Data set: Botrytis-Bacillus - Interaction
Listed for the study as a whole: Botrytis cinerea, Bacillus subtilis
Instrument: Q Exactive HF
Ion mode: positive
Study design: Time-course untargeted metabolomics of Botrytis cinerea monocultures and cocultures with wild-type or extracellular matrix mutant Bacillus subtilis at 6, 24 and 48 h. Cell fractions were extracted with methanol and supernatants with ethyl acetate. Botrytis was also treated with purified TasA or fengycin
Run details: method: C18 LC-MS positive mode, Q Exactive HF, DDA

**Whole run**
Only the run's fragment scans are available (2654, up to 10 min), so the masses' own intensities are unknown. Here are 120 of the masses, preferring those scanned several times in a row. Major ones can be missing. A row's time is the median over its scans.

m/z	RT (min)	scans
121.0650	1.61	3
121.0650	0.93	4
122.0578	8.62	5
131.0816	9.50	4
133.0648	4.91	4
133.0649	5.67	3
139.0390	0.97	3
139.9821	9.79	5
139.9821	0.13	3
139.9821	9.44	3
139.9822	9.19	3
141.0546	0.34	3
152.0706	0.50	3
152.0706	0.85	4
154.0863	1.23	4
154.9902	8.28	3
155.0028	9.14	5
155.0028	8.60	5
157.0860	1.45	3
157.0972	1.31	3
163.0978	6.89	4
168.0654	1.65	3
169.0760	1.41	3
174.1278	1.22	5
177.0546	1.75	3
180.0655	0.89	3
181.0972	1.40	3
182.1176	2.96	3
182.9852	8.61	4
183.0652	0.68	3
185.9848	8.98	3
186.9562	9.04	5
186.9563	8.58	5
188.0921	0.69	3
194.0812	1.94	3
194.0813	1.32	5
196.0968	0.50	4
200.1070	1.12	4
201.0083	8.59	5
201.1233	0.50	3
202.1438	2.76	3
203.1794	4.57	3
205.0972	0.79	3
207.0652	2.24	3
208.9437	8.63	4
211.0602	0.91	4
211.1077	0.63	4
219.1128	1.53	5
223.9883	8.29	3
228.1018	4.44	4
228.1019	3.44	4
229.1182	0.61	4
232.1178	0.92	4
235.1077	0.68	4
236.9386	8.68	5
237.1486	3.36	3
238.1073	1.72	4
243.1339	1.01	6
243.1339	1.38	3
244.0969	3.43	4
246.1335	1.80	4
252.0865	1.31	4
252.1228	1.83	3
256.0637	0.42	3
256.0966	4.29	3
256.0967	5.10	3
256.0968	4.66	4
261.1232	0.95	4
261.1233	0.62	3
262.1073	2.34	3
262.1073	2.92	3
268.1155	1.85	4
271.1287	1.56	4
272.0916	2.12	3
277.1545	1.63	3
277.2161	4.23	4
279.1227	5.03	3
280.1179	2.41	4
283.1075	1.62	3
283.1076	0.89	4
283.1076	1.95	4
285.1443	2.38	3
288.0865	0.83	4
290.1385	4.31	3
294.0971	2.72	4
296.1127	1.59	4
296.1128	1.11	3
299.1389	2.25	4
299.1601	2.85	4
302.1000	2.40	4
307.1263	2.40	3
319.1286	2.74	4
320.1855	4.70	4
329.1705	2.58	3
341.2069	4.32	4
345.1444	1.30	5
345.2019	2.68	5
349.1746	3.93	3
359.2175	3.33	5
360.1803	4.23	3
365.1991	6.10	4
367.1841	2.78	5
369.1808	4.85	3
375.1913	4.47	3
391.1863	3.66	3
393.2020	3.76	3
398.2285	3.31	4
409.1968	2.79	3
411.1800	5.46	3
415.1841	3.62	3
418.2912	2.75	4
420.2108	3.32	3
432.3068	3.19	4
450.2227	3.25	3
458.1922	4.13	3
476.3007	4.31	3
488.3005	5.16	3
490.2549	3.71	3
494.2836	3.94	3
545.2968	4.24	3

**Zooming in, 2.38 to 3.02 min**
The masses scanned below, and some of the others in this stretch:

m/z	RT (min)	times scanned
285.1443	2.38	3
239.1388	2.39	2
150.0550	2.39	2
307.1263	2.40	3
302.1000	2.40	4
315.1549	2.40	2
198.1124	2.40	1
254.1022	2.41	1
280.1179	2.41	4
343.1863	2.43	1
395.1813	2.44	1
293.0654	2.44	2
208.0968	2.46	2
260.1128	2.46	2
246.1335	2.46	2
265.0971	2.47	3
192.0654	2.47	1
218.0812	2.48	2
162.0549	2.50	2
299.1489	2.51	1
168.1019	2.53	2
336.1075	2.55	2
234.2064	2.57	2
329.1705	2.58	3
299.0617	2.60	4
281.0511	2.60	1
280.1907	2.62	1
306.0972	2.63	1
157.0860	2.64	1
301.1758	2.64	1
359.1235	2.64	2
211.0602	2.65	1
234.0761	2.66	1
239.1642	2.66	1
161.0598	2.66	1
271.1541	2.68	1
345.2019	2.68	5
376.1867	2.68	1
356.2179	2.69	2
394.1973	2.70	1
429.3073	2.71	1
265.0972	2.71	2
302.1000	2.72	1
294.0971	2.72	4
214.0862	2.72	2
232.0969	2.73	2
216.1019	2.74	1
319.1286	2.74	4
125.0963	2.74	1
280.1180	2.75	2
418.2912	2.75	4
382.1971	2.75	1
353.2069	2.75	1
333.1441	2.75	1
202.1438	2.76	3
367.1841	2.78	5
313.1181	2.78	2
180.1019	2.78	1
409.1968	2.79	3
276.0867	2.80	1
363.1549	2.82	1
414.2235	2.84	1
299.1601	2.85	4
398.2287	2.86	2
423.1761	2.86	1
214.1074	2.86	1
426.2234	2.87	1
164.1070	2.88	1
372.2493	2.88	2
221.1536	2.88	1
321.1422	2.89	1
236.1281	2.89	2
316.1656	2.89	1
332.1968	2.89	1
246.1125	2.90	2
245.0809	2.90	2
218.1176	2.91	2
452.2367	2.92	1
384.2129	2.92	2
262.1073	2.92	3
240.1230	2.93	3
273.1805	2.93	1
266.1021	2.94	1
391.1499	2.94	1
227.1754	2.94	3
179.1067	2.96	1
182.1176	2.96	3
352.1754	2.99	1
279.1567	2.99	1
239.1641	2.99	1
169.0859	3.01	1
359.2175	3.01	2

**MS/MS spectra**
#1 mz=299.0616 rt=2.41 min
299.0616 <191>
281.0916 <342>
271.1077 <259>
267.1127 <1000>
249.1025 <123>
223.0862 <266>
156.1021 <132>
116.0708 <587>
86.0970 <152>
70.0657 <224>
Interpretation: By mass alone: 86.0970 C5H12N+, 70.0657 C4H8N+. Commonly read as 86.0970 (leucine or isoleucine immonium), 70.0657 (proline immonium), though other structures fit.

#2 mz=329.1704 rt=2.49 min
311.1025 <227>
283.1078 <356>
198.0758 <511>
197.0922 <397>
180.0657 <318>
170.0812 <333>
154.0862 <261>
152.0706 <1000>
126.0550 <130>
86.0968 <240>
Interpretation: Ion C15H25N2O6+, likely [M+H]+ of C15H24N2O6; structure open. Confidence 0.89. Likely class: Carboxylic acids and derivatives.
Peaks:
m/z 86.0968 C5H12N+
m/z 126.0550 C6H8NO2+
m/z 152.0706 C8H10NO2+
m/z 154.0862 C8H12NO2+
m/z 170.0812 C8H12NO3+
m/z 180.0657 C9H10NO3+
m/z 197.0922 C9H13N2O3+
m/z 198.0758 C9H12NO4+

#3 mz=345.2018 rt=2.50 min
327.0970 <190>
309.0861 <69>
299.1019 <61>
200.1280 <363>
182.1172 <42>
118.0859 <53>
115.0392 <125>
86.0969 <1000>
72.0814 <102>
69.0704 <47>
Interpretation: Ion C16H29N2O6+, likely [M+H]+ of C16H28N2O6; structure open. Confidence 0.96. Likely class: Carboxylic acids and derivatives.
Peaks:
m/z 69.0704 C5H9+
m/z 72.0814 C4H10N+
m/z 86.0969 C5H12N+
m/z 115.0392 C5H7O3+
m/z 118.0859 C5H12NO2+
m/z 182.1172 C10H16NO2+
m/z 200.1280 C10H18NO3+

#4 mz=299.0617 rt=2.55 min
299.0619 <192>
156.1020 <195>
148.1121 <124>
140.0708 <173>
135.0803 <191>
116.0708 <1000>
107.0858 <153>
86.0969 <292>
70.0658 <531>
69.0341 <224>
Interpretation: Candidate ion formulas, none certain: C13H16ClN2O2S+, score 0.56. If right, neutral C13H15ClN2O2S, [M+H]+. Under C13H16ClN2O2S+: fragments: 156.1020 C8H14NO2+, 148.1121 C10H14N+, 140.0708 C7H10NO2+, 135.0803 C9H11O+, 116.0708 C5H10NO2+, 107.0858 C8H11+, 86.0969 C5H12N+, 70.0658 C4H8N+, 69.0341 C4H5O+.

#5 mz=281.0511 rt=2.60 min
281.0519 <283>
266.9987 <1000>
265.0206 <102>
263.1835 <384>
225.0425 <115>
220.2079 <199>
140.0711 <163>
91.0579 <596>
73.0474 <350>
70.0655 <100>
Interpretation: Reads as siloxane background ion. Confidence 0.95.

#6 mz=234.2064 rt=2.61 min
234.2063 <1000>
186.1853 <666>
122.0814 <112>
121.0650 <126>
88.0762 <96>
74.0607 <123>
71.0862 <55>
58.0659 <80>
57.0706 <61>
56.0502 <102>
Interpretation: [M+H]+ of C12H27NO3; best candidate, uncertain: N,N-bis(2-hydroxyethyl)octan-1-amine oxide, CCCCCCCC[N+]([O-])(CCO)CCO. Confidence 0.52. Likely class: Organonitrogen compounds.
Peaks:
m/z 56.0502 C3H6N+
m/z 57.0706 C4H9+
m/z 58.0659 C3H8N+
m/z 71.0862 C5H11+
m/z 74.0607 C3H8NO+
m/z 88.0762 C4H10NO+
m/z 122.0814 C4H12NO3+
m/z 186.1853 C11H24NO+
m/z 234.2063 precursor
Structure candidates for C12H27NO3 [M+H]+, most likely first:
N,N-bis(2-hydroxyethyl)octan-1-amine oxide, CCCCCCCC[N+]([O-])(CCO)CCO (0.52)
CCCCC(CC)C[N+]([O-])(CCO)CCO (in silico) (0.03)
other (0.45)

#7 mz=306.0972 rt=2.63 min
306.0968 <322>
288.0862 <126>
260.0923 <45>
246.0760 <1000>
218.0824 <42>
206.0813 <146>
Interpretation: Ion C15H16NO6+, likely [M+H]+ of C15H15NO6; structure open. Confidence 0.76.
Peaks:
m/z 206.0813 C11H12NO3+
m/z 218.0824 C12H12NO3+
m/z 246.0760 C13H12NO4+
m/z 260.0923 C14H14NO4+
m/z 288.0862 C15H14NO5+
m/z 306.0968 precursor

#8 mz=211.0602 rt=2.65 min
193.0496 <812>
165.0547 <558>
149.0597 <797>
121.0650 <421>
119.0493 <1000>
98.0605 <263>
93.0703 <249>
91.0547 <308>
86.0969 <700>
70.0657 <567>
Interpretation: Mass differences fit H2O to 193.0496, CH2O2 to 165.0547. By mass alone: 121.0650 C8H9O+, 93.0703 C7H9+, 91.0547 C7H7+. Commonly read as 91.0547 (benzyl or tropylium), though other structures fit.

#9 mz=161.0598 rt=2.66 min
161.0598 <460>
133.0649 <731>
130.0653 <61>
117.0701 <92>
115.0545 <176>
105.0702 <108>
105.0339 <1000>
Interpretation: [M+H-H2O]+ of C10H10O3, probably 3-Benzoylpropionic acid, O=C(O)CCC(=O)c1ccccc1. Confidence 0.80.
Peaks:
m/z 105.0339 C7H5O+ benzoyl
m/z 105.0702 C8H9+
m/z 115.0545 C9H7+
m/z 117.0701 C9H9+
m/z 133.0649 C9H9O+
m/z 161.0598 precursor
Structure candidates for C10H10O3 [M+H-H2O]+, most likely first:
3-Benzoylpropionic acid, O=C(O)CCC(=O)c1ccccc1 (0.80)
other (0.20)

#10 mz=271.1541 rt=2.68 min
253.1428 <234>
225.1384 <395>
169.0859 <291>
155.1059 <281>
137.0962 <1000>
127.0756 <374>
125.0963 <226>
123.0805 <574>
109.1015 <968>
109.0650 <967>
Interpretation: Mass differences fit C6H10O4 to 125.0963, C6H10O5 to 109.1015. By mass alone: 137.0962 C9H13O+, 127.0756 C7H11O2+, 125.0963 C8H13O+, 123.0805 C8H11O+, 109.1015 C8H13+, 109.0650 C7H9O+.

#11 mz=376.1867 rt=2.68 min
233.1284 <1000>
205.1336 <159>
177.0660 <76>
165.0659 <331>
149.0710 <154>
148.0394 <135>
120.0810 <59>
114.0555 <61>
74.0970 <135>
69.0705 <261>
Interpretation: Ion formula probably C19H26N3O5+. Confidence 0.51.
Peaks:
m/z 69.0705 C5H9+
m/z 74.0970 C4H12N+
m/z 114.0555 C5H8NO2+
m/z 120.0810 C8H10N+
m/z 148.0394 C8H6NO2+
m/z 149.0710 C8H9N2O+
m/z 165.0659 C8H9N2O2+
m/z 177.0660 C9H9N2O2+
m/z 205.1336 C12H17N2O+
m/z 233.1284 C13H17N2O2+

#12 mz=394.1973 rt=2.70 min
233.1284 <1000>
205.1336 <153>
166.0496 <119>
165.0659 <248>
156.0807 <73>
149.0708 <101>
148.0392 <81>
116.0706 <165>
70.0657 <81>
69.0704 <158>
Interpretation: Ion formula probably C19H28N3O6+. Confidence 0.79.
Peaks:
m/z 69.0704 C5H9+
m/z 70.0657 C4H8N+
m/z 116.0706 C5H10NO2+
m/z 148.0392 C8H6NO2+
m/z 149.0708 C8H9N2O+
m/z 156.0807 C11H10N+
m/z 165.0659 C8H9N2O2+
m/z 166.0496 C8H8NO3+
m/z 205.1336 C12H17N2O+
m/z 233.1284 C13H17N2O2+

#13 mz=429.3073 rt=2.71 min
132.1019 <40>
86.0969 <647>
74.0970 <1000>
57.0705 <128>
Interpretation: By mass alone: 86.0969 C5H12N+, 74.0970 C4H12N+. Commonly read as 86.0969 (leucine or isoleucine immonium), though other structures fit. Candidate ion formulas, none certain: C21H41N4O5+, score 0.46.

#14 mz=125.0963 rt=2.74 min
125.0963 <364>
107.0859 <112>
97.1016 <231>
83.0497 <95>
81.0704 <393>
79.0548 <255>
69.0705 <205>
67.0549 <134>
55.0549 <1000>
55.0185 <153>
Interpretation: Ion C8H13O+, likely [M+H]+ of C8H12O; structure open. Confidence 0.78.
Peaks:
m/z 55.0185 C3H3O+
m/z 55.0549 C4H7+
m/z 67.0549 C5H7+
m/z 69.0705 C5H9+
m/z 79.0548 C6H7+
m/z 81.0704 C6H9+
m/z 83.0497 C5H7O+
m/z 97.1016 C7H13+
m/z 107.0859 C8H11+
m/z 125.0963 precursor

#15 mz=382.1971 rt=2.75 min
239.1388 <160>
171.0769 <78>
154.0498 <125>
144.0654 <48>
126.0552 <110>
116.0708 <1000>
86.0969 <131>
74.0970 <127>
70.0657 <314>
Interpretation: Ion C18H28N3O6+, likely [M+H]+ of C18H27N3O6; structure open. Confidence 0.89. Likely class: Carboxylic acids and derivatives.
Peaks:
m/z 70.0657 C4H8N+
m/z 74.0970 C4H12N+
m/z 86.0969 C5H12N+
m/z 116.0708 C5H10NO2+
m/z 126.0552 C6H8NO2+
m/z 144.0654 C6H10NO3+
m/z 154.0498 C7H8NO3+
m/z 171.0769 C7H11N2O3+
m/z 239.1388 C12H19N2O3+

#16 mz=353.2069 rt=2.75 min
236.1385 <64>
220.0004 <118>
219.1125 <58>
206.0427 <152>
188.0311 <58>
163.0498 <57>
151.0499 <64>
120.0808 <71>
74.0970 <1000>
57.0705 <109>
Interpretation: By mass alone: 120.0808 C8H10N+, 74.0970 C4H12N+, 57.0705 C4H9+. Candidate ion formulas, none certain: C18H29N2O5+, score 0.38.

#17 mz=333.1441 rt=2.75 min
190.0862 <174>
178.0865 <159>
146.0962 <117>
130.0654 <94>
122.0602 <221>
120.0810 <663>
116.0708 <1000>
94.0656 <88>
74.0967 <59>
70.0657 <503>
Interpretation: Tentatively CC(=O)C(=O)NC(Cc1ccccc1)C(=O)N1CCCC1C(=O)O or a related isomer (C17H20N2O5, [M+H]+). Confidence 0.69. Likely class: Carboxylic acids and derivatives.
Peaks:
m/z 70.0657 C4H8N+
m/z 74.0967 C4H12N+
m/z 94.0656 C6H8N+
m/z 116.0708 C5H10NO2+
m/z 120.0810 C8H10N+
m/z 122.0602 C7H8NO+
m/z 130.0654 C9H8N+
m/z 146.0962 C10H12N+
m/z 178.0865 C10H12NO2+
m/z 190.0862 C11H12NO2+

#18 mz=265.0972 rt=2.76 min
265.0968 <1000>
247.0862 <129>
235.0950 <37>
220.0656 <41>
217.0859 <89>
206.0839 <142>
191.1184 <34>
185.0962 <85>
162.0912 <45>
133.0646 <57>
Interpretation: Ion C16H13N2O2+, likely [M+H]+ of C16H12N2O2; structure open.

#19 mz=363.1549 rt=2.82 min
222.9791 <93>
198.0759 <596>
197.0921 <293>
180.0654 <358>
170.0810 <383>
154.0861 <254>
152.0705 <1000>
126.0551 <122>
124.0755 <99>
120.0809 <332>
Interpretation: C18H23N2O6+ fits the precursor's mass; [M+H]+ of C18H22N2O6. Structure not assigned.
Peaks:
m/z 120.0809 C8H10N+
m/z 124.0755 C7H10NO+
m/z 126.0551 C6H8NO2+
m/z 152.0705 C8H10NO2+
m/z 154.0861 C8H12NO2+
m/z 170.0810 C8H12NO3+
m/z 180.0654 C9H10NO3+
m/z 197.0921 C9H13N2O3+
m/z 198.0759 C9H12NO4+

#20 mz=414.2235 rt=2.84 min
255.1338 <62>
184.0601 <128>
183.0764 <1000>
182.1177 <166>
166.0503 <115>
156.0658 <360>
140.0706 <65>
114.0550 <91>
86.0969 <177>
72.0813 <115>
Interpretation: The ion is C19H32N3O7+. This ion alone may not settle the call. Confidence 0.92.
Peaks:
m/z 72.0813 C4H10N+
m/z 86.0969 C5H12N+
m/z 114.0550 C5H8NO2+
m/z 140.0706 C7H10NO2+
m/z 156.0658 C7H10NO3+
m/z 166.0503 C8H8NO3+
m/z 182.1177 C10H16NO2+
m/z 183.0764 C8H11N2O3+
m/z 184.0601 C8H10NO4+
m/z 255.1338 C12H19N2O4+

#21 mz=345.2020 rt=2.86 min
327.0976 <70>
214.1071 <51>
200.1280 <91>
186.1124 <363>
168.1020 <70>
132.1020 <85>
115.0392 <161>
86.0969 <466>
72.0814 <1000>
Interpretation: Ion C16H29N2O6+, likely [M+H]+ of C16H28N2O6; structure open. Confidence 1.00. Likely class: Carboxylic acids and derivatives.
Peaks:
m/z 72.0814 C4H10N+
m/z 86.0969 C5H12N+
m/z 115.0392 C5H7O3+
m/z 132.1020 C6H14NO2+
m/z 168.1020 C9H14NO2+
m/z 186.1124 C9H16NO3+
m/z 200.1280 C10H18NO3+
m/z 214.1071 C10H16NO4+

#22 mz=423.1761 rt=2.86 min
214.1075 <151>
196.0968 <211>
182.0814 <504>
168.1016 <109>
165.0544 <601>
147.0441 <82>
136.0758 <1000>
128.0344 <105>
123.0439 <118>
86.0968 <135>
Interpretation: Ion C20H27N2O8+, likely [M+H]+ of C20H26N2O8; structure open. Confidence 0.98. Likely class: Carboxylic acids and derivatives.
Peaks:
m/z 86.0968 C5H12N+
m/z 123.0439 C7H7O2+
m/z 128.0344 C5H6NO3+
m/z 136.0758 C8H10NO+
m/z 147.0441 C9H7O2+
m/z 165.0544 C9H9O3+
m/z 168.1016 C9H14NO2+
m/z 182.0814 C9H12NO3+
m/z 196.0968 C10H14NO3+
m/z 214.1075 C10H16NO4+

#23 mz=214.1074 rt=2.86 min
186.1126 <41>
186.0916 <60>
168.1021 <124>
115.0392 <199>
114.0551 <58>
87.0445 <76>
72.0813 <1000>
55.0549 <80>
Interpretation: The ion is C10H16NO4+. Confidence 1.00. Likely class: Carboxylic acids and derivatives.
Peaks:
m/z 55.0549 C4H7+
m/z 72.0813 C4H10N+
m/z 87.0445 C4H7O2+
m/z 114.0551 C5H8NO2+
m/z 115.0392 C5H7O3+
m/z 168.1021 C9H14NO2+
m/z 186.1126 C9H16NO3+

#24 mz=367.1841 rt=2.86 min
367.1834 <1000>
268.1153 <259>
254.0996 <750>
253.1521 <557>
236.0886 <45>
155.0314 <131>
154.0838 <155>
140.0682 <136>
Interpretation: Ion C16H28N2NaO6+, likely [M+Na]+ of C16H28N2O6; structure open. Confidence 0.98. Likely class: Carboxylic acids and derivatives.
Peaks:
m/z 140.0682 C5H11NNaO2+
m/z 154.0838 C6H13NNaO2+
m/z 155.0314 C5H8NaO4+
m/z 253.1521 C11H22N2NaO3+
m/z 254.0996 C10H17NNaO5+
m/z 268.1153 C11H19NNaO5+
m/z 367.1834 precursor
Structure candidates for C16H28N2O6 [M+Na]+, most likely first:
CC(C)CC(NC(=O)CCCC(=O)O)C(=O)NC(C(=O)O)C(C)C (in silico) (0.07)
CC(C)CC(NC(=O)C(NC(=O)CCCC(=O)O)C(C)C)C(=O)O (in silico) (0.03)
other (0.90)

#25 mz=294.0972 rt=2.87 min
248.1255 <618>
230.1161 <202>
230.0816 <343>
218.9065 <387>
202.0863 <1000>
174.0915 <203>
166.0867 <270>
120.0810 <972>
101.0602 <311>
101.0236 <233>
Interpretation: Ion C14H16NO6+, likely [M+H]+ of C14H15NO6; structure open. Confidence 0.95. Likely class: Carboxylic acids and derivatives.
Peaks:
m/z 101.0236 C4H5O3+
m/z 101.0602 C5H9O2+
m/z 120.0810 C8H10N+
m/z 166.0867 C9H12NO2+
m/z 174.0915 C11H12NO+
m/z 202.0863 C12H12NO2+
m/z 230.0816 C13H12NO3+
Structure candidates for C14H15NO6 [M+H]+, most likely first:
O=C(O)CCC(=O)C(=O)NC(Cc1ccccc1)C(=O)O (in silico) (0.19)
O=C(CCC(=O)C(=O)O)NC(Cc1ccccc1)C(=O)O (in silico) (0.03)
other (0.78)

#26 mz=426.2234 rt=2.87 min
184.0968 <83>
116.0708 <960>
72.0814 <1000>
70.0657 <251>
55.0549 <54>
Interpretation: Ion formula probably C20H32N3O7+. Confidence 0.58.
Peaks:
m/z 55.0549 C4H7+
m/z 70.0657 C4H8N+
m/z 72.0814 C4H10N+
m/z 116.0708 C5H10NO2+
m/z 184.0968 C9H14NO3+

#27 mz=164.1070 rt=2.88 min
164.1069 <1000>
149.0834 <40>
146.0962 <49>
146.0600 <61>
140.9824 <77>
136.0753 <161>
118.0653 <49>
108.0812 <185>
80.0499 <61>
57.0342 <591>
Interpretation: Ion C10H14NO+, likely [M+H]+ of C10H13NO; structure open. Confidence 0.84.
Peaks:
m/z 57.0342 C3H5O+
m/z 80.0499 C5H6N+
m/z 108.0812 C7H10N+
m/z 118.0653 C8H8N+
m/z 136.0753 C8H10NO+
m/z 146.0962 C10H12N+
m/z 164.1069 precursor
Structure candidates for C10H13NO [M+H]+, most likely first:
5-propionyl-2,3-dihydro-1H-pyrrolizine, CCC(=O)c1ccc2n1CCC2 (0.41)
other (0.59)

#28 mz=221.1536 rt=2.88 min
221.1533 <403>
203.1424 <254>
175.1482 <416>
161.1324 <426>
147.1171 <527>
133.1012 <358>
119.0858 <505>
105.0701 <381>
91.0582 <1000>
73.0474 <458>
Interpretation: The ion is C14H21O2+. Confidence 1.00.
Peaks:
m/z 105.0701 C8H9+
m/z 119.0858 C9H11+
m/z 133.1012 C10H13+
m/z 147.1171 C11H15+
m/z 161.1324 C12H17+
m/z 175.1482 C13H19+
m/z 221.1533 precursor

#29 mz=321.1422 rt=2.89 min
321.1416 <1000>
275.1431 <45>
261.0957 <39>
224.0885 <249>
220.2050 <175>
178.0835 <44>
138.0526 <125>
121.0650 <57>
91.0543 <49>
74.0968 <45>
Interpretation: Ion formula probably C14H22N2NaO5+.

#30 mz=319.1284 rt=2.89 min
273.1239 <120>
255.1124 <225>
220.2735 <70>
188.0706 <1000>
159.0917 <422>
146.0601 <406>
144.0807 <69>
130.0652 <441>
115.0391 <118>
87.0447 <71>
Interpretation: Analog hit: a known compound | CCC(=O)NC(Cc1c[nH]c2ccccc12)C(=O)O | [M+H]+ | delta +58.0055 | +C2H2O2. Ion C16H19N2O5+, neutral C16H18N2O5. The formula is firmer than the structure.
Peaks:
m/z 115.0391 C5H7O3+
m/z 130.0652 C9H8N+
m/z 144.0807 C10H10N+
m/z 146.0601 C9H8NO+
m/z 159.0917 C10H11N2+
m/z 188.0706 C11H10NO2+
m/z 255.1124 C15H15N2O2+
m/z 273.1239 C15H17N2O3+

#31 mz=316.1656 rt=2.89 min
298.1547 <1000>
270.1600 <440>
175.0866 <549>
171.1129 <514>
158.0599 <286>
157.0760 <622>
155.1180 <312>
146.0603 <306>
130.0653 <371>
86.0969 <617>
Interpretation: Level 2: C17H21N3O3 | [M+H]+ | CC(C)CC1NC(=O)C2CC3(O)c4ccccc4NC3N2C1=O No standard was run, so an isomer is possible. (Organoheterocyclic compounds / Indoles and derivatives).
Peaks:
m/z 86.0969 C5H12N+
m/z 130.0653 C9H8N+
m/z 146.0603 C9H8NO+
m/z 155.1180 C8H15N2O+
m/z 157.0760 C10H9N2+
m/z 158.0599 C10H8NO+
m/z 171.1129 C8H15N2O2+
m/z 175.0866 C10H11N2O+
m/z 270.1600 C16H20N3O+
m/z 298.1547 C17H20N3O2+

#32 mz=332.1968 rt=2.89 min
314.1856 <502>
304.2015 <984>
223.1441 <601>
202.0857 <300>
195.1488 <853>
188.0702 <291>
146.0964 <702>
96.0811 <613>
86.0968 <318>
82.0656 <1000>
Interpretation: Ion C18H26N3O3+, likely [M+H]+ of C18H25N3O3; structure open. Confidence 0.85.
Peaks:
m/z 82.0656 C5H8N+
m/z 86.0968 C5H12N+
m/z 96.0811 C6H10N+
m/z 146.0964 C10H12N+
m/z 188.0702 C11H10NO2+
m/z 195.1488 C11H19N2O+
m/z 202.0857 C12H12NO2+
m/z 223.1441 C12H19N2O2+
m/z 304.2015 C17H26N3O2+

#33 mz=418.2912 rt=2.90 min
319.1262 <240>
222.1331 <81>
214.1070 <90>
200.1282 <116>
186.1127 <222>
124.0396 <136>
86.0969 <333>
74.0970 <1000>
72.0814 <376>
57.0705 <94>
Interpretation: Ion C20H40N3O6+, likely [M+NH4]+ of C20H36N2O6; structure open. Confidence 0.74.
Peaks:
m/z 57.0705 C4H9+
m/z 72.0814 C4H10N+
m/z 74.0970 C4H12N+
m/z 86.0969 C5H12N+
m/z 124.0396 C6H6NO2+
m/z 186.1127 C9H16NO3+
m/z 200.1282 C10H18NO3+
m/z 214.1070 C10H16NO4+
m/z 222.1331 C9H20NO5+

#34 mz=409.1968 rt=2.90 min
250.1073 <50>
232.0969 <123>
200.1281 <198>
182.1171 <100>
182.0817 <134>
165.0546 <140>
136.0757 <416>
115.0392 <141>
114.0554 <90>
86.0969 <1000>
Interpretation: Ion C20H29N2O7+, likely [M+H]+ of C20H28N2O7; structure open. Confidence 0.97. Likely class: Carboxylic acids and derivatives.
Peaks:
m/z 86.0969 C5H12N+
m/z 114.0554 C5H8NO2+
m/z 115.0392 C5H7O3+
m/z 136.0757 C8H10NO+
m/z 165.0546 C9H9O3+
m/z 182.0817 C9H12NO3+
m/z 182.1171 C10H16NO2+
m/z 200.1281 C10H18NO3+
m/z 232.0969 C13H14NO3+
m/z 250.1073 C13H16NO4+

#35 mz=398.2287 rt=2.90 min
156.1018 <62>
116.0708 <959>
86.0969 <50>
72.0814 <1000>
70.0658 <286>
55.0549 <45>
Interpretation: Ion C19H32N3O6+, likely [M+H]+ of C19H31N3O6; structure open. Confidence 0.99. Likely class: Carboxylic acids and derivatives.
Peaks:
m/z 55.0549 C4H7+
m/z 70.0658 C4H8N+
m/z 72.0814 C4H10N+
m/z 86.0969 C5H12N+
m/z 116.0708 C5H10NO2+
m/z 156.1018 C8H14NO2+

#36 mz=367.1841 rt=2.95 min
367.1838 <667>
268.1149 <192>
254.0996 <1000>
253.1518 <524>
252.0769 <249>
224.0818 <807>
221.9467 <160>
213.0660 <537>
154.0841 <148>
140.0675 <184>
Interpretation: Ion C16H28N2NaO6+, likely [M+Na]+ of C16H28N2O6; structure open. Confidence 0.93. Likely class: Carboxylic acids and derivatives. This ion alone may not settle the call.
Peaks:
m/z 140.0675 C5H11NNaO2+
m/z 154.0841 C6H13NNaO2+
m/z 253.1518 C11H22N2NaO3+
m/z 254.0996 C10H17NNaO5+
m/z 367.1838 precursor

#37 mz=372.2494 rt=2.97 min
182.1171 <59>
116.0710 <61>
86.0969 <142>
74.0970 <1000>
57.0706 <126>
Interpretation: By mass alone: 116.0710 C5H10NO2+, 86.0969 C5H12N+, 74.0970 C4H12N+. Candidate ion formulas, none certain: C18H34N3O5+, score 0.35.

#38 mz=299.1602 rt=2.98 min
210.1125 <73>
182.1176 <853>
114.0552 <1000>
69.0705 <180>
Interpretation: Ion formula probably C14H23N2O5+. Confidence 0.66. Likely class: Carboxylic acids and derivatives.
Peaks:
m/z 69.0705 C5H9+
m/z 114.0552 C5H8NO2+
m/z 182.1176 C10H16NO2+
m/z 210.1125 C11H16NO3+

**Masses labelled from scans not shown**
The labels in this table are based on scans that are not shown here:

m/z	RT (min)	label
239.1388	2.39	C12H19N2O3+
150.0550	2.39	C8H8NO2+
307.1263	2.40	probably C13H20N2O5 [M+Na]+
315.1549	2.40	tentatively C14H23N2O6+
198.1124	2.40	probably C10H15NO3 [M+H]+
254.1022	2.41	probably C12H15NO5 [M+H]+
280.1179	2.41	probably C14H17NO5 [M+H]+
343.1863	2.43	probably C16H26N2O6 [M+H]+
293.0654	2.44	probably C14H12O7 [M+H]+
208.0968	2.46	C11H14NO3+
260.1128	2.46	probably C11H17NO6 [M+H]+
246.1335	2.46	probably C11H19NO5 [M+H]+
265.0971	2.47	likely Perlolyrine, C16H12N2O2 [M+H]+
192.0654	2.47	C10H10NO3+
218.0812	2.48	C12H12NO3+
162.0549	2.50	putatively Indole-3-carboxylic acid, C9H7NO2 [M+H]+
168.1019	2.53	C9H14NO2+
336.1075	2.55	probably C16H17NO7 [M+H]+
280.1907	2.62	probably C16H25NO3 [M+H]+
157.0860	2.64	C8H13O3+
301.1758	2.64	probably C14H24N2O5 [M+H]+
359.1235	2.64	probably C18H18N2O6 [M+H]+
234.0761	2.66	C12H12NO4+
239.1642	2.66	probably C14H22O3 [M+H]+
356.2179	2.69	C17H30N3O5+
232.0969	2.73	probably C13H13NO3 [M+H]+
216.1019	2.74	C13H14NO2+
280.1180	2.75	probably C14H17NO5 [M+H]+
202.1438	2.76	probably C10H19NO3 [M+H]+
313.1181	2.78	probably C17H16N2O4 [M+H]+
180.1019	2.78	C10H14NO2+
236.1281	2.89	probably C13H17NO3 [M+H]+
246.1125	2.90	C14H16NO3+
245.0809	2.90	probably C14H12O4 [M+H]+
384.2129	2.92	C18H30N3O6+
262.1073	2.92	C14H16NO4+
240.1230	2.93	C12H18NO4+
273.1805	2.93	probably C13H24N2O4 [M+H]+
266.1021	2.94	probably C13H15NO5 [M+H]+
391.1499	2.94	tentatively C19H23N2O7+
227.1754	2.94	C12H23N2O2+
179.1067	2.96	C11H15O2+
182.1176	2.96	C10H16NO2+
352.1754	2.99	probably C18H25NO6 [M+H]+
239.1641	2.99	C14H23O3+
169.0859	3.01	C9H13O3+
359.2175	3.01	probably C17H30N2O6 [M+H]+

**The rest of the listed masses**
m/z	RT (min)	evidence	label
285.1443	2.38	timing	probably [M+H]+ of the molecule that gives 307.1263 (C13H20N2O5)
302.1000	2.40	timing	probably [M+Na]+ of the molecule that gives 280.1179 (C14H17NO5)
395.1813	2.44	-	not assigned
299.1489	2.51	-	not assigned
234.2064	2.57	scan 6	tentatively N,N-bis(2-hydroxyethyl)octan-1-amine oxide, C12H27NO3 [M+H]+, usually a lab contaminant
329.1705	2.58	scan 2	probably C15H24N2O6 [M+H]+
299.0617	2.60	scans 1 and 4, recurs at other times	not assigned (perhaps background, or a peak's tail)
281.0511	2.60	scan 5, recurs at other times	probably a siloxane background ion (perhaps background, or a peak's tail)
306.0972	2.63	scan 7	probably C15H15NO6 [M+H]+
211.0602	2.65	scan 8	not assigned
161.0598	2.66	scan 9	likely 3-Benzoylpropionic acid, C10H10O3 [M+H-H2O]+
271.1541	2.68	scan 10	not assigned
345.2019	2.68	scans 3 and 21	probably C16H28N2O6 [M+H]+
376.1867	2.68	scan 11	tentatively C19H26N3O5+
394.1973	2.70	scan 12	tentatively C19H28N3O6+
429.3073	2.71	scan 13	not assigned
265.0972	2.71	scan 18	probably C16H12N2O2 [M+H]+
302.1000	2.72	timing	probably [M+Na]+ of the molecule that gives 280.1180 (C14H17NO5)
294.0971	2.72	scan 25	probably C14H15NO6 [M+H]+
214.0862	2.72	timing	probably [M+H-H2O]+ of the molecule that gives 232.0969 (C13H13NO3)
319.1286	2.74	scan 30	probably C16H18N2O5 [M+H]+
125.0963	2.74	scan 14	probably C8H12O [M+H]+
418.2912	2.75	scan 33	probably C20H36N2O6 [M+NH4]+
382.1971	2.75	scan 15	probably C18H27N3O6 [M+H]+
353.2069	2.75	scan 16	not assigned
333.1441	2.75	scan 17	tentatively CC(=O)C(=O)NC(Cc1ccccc1)C(=O)N1CCCC1C(=O)O or an isomer, C17H20N2O5 [M+H]+
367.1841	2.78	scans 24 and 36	probably C16H28N2O6 [M+Na]+
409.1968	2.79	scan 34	probably C20H28N2O7 [M+H]+
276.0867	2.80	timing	probably [M+H-H2O]+ of the molecule that gives 294.0971 (C14H15NO6)
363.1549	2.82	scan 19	probably C18H22N2O6 [M+H]+
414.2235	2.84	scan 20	probably C19H32N3O7+
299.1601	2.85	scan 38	tentatively C14H23N2O5+
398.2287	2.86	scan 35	probably C19H31N3O6 [M+H]+
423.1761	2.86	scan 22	probably C20H26N2O8 [M+H]+
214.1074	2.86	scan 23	C10H16NO4+
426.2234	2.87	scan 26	tentatively C20H32N3O7+
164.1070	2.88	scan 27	probably C10H13NO [M+H]+
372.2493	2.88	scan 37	not assigned
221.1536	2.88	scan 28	C14H21O2+
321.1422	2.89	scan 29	tentatively C14H22N2NaO5+
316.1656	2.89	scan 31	putatively CC(C)CC1NC(=O)C2CC3(O)c4ccccc4NC3N2C1=O or an isomer, C17H21N3O3 [M+H]+
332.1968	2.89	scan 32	probably C18H25N3O3 [M+H]+
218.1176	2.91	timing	probably [M+H-H2O]+ of the molecule that gives 236.1281 (C13H17NO3)
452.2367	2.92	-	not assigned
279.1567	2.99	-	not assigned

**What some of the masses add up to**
- At 2.40 min, 2 masses probably come from one molecule, C13H20N2O5: 307.1263 [M+Na]+ and 285.1443 [M+H]+.
- At 2.41 min, 2 masses probably come from one molecule, C14H17NO5: 280.1179 [M+H]+ and 302.1000 [M+Na]+.
- At 2.72 min, 2 masses probably come from one molecule, C14H15NO6: 294.0971 [M+H]+ and 276.0867 [M+H-H2O]+.
- At 2.73 min, 2 masses probably come from one molecule, C13H13NO3: 232.0969 [M+H]+ and 214.0862 [M+H-H2O]+.
- At 2.75 min, 2 masses probably come from one molecule, C14H17NO5: 280.1180 [M+H]+ and 302.1000 [M+Na]+.
- At 2.89 min, 2 masses probably come from one molecule, C13H17NO3: 236.1281 [M+H]+ and 218.1176 [M+H-H2O]+.